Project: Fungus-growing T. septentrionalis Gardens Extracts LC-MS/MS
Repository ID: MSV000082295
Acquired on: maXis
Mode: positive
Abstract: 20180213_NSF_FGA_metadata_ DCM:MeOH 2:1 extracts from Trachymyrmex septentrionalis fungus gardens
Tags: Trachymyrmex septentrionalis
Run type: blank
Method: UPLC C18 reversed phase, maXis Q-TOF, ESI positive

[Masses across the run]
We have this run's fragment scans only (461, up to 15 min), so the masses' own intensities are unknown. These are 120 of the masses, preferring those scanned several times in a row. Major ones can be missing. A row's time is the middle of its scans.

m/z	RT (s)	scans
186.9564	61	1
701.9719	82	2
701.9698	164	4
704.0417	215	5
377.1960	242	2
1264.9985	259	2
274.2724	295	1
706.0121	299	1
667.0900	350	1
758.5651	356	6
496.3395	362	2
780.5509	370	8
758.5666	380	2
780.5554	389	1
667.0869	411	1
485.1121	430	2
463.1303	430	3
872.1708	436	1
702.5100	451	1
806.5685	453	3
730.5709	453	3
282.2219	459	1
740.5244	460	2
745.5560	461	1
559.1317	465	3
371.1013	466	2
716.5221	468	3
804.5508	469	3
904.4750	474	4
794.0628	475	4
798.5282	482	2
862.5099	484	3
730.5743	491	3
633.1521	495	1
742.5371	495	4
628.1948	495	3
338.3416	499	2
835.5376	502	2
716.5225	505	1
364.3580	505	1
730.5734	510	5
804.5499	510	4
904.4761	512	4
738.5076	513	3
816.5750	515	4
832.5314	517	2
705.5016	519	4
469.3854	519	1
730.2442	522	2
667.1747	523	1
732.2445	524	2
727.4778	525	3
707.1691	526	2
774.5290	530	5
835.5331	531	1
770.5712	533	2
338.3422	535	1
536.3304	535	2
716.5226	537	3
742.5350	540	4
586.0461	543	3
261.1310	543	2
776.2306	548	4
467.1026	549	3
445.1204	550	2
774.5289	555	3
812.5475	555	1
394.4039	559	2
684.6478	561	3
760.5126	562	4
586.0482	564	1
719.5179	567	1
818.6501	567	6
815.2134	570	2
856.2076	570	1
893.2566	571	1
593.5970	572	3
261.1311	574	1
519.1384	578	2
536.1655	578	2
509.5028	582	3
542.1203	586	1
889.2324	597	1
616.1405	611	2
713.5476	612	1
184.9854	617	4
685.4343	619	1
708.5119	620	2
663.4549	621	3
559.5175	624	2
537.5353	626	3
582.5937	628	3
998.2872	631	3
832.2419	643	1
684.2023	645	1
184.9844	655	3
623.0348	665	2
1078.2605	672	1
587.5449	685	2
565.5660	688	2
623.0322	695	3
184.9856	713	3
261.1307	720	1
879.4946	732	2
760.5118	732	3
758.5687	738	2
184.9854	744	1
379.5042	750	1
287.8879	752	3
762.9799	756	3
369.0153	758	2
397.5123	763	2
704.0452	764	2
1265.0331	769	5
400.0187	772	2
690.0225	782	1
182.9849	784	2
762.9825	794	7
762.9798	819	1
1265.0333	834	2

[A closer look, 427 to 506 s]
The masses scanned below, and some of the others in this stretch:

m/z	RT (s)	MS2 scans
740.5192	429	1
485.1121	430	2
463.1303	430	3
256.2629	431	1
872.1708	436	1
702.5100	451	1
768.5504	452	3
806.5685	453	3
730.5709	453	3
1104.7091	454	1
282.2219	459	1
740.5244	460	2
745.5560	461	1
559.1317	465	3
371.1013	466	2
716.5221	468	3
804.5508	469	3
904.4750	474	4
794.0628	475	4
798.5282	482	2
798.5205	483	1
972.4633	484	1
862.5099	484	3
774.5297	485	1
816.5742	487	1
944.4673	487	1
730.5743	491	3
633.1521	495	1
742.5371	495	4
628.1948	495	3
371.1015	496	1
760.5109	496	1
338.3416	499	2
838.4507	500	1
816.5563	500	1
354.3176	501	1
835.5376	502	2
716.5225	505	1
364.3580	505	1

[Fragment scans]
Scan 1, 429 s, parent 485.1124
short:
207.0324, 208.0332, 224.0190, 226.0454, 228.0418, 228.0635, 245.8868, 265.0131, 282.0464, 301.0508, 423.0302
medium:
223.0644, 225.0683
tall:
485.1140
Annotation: Composition C23H21F3N2NaO3S+; not identified further. This ion alone may not settle the call. Estimated probability 0.90.

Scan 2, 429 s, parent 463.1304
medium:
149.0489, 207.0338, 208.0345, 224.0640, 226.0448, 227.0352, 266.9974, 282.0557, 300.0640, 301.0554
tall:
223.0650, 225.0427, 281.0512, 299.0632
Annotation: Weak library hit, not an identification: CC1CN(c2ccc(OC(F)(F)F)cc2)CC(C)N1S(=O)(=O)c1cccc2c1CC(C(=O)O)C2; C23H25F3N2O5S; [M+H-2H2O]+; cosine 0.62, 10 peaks.

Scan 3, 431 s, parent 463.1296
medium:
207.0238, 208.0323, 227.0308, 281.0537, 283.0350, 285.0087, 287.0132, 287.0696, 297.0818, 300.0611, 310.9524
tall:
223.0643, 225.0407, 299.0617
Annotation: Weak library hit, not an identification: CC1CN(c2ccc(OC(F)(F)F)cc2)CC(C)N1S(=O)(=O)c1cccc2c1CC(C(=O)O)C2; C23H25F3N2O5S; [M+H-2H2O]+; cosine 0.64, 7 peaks.

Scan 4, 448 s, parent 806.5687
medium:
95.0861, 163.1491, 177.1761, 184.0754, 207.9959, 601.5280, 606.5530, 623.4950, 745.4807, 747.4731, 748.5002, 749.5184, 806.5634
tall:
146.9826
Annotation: Tentative composition C46H81NO8P+.

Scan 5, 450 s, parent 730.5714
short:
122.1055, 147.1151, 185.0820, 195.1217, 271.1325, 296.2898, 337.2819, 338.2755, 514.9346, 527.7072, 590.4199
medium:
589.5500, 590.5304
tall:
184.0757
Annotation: Tentative composition C41H81NO7P+. Estimated probability 0.80. Class: Glycerophospholipids.

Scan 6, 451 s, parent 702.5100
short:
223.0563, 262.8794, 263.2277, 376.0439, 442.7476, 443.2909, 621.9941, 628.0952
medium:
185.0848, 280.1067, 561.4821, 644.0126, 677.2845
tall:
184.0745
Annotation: Level 3: PC 30:2 | C38H72NO8P | [M+H]+.

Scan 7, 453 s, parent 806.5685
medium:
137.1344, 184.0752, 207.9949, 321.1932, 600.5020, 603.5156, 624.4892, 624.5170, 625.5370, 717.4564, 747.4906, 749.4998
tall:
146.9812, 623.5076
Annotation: Tentative composition C44H82NNaO8P+. Estimated probability 0.72. Class: Glycerophospholipids. This scan alone may not settle the call.

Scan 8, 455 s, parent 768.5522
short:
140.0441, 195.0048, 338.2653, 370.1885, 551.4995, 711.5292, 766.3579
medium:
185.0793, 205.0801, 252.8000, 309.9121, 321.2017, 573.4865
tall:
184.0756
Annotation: Tentative composition C43H79NO8P+.

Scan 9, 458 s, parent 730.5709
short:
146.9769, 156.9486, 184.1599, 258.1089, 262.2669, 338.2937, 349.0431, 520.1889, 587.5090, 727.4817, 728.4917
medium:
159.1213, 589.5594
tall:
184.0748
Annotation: Tentative composition C41H81NO7P+. Estimated probability 0.74.

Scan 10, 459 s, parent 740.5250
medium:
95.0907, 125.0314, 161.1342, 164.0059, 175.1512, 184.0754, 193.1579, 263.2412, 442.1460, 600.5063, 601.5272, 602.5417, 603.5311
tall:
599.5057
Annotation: Tentative composition C41H75NO8P+. Estimated probability 0.81. Class: Glycerophospholipids.

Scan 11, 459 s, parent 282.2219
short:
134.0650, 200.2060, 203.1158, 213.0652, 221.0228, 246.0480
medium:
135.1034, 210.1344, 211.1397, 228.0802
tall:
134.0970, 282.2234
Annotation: Tentative composition C20H28N+.

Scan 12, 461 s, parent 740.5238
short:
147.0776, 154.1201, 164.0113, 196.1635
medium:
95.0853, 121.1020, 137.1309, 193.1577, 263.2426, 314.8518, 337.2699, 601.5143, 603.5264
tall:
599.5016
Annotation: PE 36:4, C41H74NO8P, [M+H]+; phosphatidylethanolamine by its class-specific fragments. Only the total of carbons and double bonds is known.

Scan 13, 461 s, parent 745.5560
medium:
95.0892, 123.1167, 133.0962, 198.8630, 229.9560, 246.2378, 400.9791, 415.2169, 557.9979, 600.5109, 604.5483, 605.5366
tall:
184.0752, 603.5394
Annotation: Low-mass fragments fit 133.0962 C5H13N2O2+, 123.1167 C9H15+.

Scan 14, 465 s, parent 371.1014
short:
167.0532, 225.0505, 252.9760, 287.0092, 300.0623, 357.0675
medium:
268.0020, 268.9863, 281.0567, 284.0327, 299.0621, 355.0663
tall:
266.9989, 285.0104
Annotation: Likely siloxane background ion. This scan alone may not settle the call. Estimated probability 0.93.

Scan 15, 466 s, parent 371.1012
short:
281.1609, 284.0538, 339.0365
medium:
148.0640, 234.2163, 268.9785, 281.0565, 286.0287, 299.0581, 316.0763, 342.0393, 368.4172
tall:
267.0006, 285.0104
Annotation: Likely siloxane background ion. This scan alone may not settle the call. Estimated probability 0.93.

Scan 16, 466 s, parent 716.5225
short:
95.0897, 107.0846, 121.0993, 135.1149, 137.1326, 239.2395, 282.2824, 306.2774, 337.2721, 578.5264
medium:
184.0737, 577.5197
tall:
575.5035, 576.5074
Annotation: Composition C39H75NO8P+; not identified further. Estimated probability 0.99. Class: Glycerophospholipids.

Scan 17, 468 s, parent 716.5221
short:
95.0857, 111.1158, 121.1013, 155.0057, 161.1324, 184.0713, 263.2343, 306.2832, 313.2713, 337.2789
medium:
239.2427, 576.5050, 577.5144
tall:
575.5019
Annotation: Peaks explained: 575.5019 C37H67O4+, 121.1013 C9H13+, 111.1158 C8H15+. Composition C39H75NO8P+; not identified further. Estimated probability 0.98. Class: Glycerophospholipids.

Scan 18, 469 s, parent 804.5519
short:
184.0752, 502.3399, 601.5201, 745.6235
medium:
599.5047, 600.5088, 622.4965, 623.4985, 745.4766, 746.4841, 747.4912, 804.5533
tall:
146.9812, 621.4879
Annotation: Tentative composition C44H80NNaO8P+. Estimated probability 0.77. Class: Glycerophospholipids.

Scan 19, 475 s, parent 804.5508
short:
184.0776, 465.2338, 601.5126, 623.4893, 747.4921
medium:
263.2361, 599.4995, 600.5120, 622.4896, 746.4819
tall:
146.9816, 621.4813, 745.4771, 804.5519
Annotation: Peaks explained: 747.4921 C41H73NaO8P+, 745.4771 C41H71NaO8P+, 146.9816 C2H5NaO4P+. Tentative composition C44H80NNaO8P+. Estimated probability 0.77. Class: Glycerophospholipids.

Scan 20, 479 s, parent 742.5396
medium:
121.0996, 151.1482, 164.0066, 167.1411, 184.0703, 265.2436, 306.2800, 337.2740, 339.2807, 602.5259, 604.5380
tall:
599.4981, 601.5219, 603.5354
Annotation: Assigned product ions: 603.5354 C39H71O4+, 601.5219 C39H69O4+, 337.2740 C21H37O3+, 306.2800 C20H36NO+, 151.1482 C11H19+. Tentative composition C41H77NO8P+. Estimated probability 0.89. Class: Glycerophospholipids.

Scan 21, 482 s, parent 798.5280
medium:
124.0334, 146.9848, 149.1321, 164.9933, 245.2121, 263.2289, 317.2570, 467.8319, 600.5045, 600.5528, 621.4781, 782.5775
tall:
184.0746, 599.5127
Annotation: C43H77NO10P+; most likely C43H76NO10P as [M+H]+. No structure assigned. Estimated probability 0.90. Class: Glycerophospholipids.

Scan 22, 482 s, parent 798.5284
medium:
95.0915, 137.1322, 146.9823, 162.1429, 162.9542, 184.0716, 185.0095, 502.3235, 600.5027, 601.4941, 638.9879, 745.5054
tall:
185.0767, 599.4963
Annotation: Tentative composition C43H77NO10P+.

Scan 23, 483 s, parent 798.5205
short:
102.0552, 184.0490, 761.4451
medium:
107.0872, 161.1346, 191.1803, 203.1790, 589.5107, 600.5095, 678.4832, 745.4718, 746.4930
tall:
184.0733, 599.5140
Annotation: C43H77NO10P+; most likely C43H76NO10P as [M+H]+. No structure assigned. Estimated probability 0.79. Class: Glycerophospholipids. This scan alone may not settle the call.

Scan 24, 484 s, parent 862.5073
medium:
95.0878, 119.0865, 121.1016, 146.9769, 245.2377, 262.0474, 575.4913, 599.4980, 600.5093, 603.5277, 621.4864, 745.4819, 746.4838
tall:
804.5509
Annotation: Low-mass fragments fit 121.1016 C9H13+, 119.0865 C9H11+.

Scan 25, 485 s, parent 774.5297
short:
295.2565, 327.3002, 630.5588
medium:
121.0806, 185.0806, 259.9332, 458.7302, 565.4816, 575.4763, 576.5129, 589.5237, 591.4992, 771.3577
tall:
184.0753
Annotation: Peaks explained: 591.4992 C37H67O5+, 589.5237 C38H69O4+, 565.4816 C35H65O5+, 184.0753 C12H10NO+. Likely the lipid PS 35:2 (C41H76NO10P, [M+H]+). Estimated probability 0.74.

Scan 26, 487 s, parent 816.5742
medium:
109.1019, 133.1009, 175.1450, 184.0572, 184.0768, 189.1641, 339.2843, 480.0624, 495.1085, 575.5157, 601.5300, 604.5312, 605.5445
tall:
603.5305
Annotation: Tentative composition C44H83NO10P+. Estimated probability 0.81. Class: Glycerophospholipids.

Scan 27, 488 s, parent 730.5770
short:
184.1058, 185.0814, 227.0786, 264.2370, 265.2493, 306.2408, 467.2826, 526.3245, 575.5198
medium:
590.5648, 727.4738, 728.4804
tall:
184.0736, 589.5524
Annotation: Assigned product ions: 590.5648 C35H77NO3P+, 184.0736 C5H15NO4P+. Tentative composition C41H81NO7P+. Estimated probability 0.64. Class: Glycerophospholipids.

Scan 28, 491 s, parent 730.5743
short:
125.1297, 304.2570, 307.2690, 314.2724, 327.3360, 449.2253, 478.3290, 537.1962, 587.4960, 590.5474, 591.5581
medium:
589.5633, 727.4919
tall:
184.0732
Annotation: Assigned product ions: 478.3290 C24H49NO6P+, 184.0732 C5H15NO4P+. Tentative composition C41H81NO7P+. Estimated probability 0.83. Class: Glycerophospholipids.

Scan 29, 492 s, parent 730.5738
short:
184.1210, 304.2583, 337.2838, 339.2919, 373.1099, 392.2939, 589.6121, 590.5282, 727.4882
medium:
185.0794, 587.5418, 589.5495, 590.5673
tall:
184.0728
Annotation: Tentative composition C41H81NO7P+. Estimated probability 0.81. Class: Glycerophospholipids.

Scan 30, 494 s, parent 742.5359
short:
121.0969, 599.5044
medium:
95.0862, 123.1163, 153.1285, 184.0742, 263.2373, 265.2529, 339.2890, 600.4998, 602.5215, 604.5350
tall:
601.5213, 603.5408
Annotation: Composition C41H77NO8P+; not identified further. Estimated probability 0.98. Class: Glycerophospholipids.

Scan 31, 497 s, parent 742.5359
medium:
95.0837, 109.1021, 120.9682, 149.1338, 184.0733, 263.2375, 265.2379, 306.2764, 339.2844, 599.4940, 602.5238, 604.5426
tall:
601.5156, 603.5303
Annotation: Fragments: 602.5238 C35H73NO4P+, 263.2375 C18H31O+, 184.0733 C5H15NO4P+, 149.1338 C11H17+, 120.9682 C2H2O4P+, 109.1021 C8H13+. Composition C41H77NO8P+; not identified further. Estimated probability 0.99. Class: Glycerophospholipids.

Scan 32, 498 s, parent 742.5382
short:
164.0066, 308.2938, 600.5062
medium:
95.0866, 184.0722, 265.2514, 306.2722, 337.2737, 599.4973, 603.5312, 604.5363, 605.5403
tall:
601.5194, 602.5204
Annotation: Composition C41H77NO8P+; not identified further. Estimated probability 0.99. Class: Glycerophospholipids.

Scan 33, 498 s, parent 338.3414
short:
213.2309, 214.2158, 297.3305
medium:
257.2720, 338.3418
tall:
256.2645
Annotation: Composition C22H44NO+; not identified further. Estimated probability 0.98. Class: Fatty Acyls.
Ranked candidates for C22H43NO [M+H]+:
  0.26 N-cyclohexylhexadecanamide, CCCCCCCCCCCCCCCC(=O)NC1CCCCC1
  0.74 other

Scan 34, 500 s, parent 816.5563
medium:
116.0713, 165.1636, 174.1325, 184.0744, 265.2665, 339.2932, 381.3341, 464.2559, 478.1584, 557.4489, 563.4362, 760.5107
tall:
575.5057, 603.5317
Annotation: Low-mass fragments fit 165.1636 C12H21+, 116.0713 C5H10NO2+.

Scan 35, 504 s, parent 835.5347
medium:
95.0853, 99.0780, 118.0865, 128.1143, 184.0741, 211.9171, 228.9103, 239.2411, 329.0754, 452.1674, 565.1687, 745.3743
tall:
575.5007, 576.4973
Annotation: Assigned product ions: 575.5007 C37H67O4+, 95.0853 C7H11+. C43H80O13P+; most likely C43H79O13P as [M+H]+. No structure assigned. Estimated probability 0.72. Class: Glycerophospholipids.

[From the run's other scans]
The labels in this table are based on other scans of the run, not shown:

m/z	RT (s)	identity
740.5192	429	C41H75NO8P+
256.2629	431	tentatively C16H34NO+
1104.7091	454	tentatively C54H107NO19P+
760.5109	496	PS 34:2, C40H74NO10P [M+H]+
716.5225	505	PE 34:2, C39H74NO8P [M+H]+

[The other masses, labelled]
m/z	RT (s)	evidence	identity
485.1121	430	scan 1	probably C23H21F3N2NaO3S+
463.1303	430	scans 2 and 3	unlabelled
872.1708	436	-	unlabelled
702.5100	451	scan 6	PC 30:2, C38H72NO8P [M+H]+
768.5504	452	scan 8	tentatively C43H79NO8P+
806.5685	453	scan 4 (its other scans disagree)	tentatively C46H81NO8P+
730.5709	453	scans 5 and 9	tentatively C41H81NO7P+
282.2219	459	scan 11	tentatively C20H28N+
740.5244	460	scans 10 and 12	PE 36:4, C41H74NO8P [M+H]+
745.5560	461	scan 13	unlabelled
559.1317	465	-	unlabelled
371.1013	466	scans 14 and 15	probably a siloxane background ion
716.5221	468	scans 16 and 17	C39H75NO8P+
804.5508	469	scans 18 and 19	tentatively C44H80NNaO8P+
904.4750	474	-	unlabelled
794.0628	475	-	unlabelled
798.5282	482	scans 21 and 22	probably C43H76NO10P [M+H]+
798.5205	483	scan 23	probably C43H76NO10P [M+H]+
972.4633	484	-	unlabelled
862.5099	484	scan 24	unlabelled
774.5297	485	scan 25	likely PS 35:2, C41H76NO10P [M+H]+
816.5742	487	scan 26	tentatively C44H83NO10P+
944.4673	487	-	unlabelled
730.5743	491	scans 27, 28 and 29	tentatively C41H81NO7P+
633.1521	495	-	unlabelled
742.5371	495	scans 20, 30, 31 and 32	tentatively C41H77NO8P+
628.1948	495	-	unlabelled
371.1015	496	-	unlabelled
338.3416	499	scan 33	C22H44NO+
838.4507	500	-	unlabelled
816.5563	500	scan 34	unlabelled
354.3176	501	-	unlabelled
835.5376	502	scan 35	probably C43H79O13P [M+H]+
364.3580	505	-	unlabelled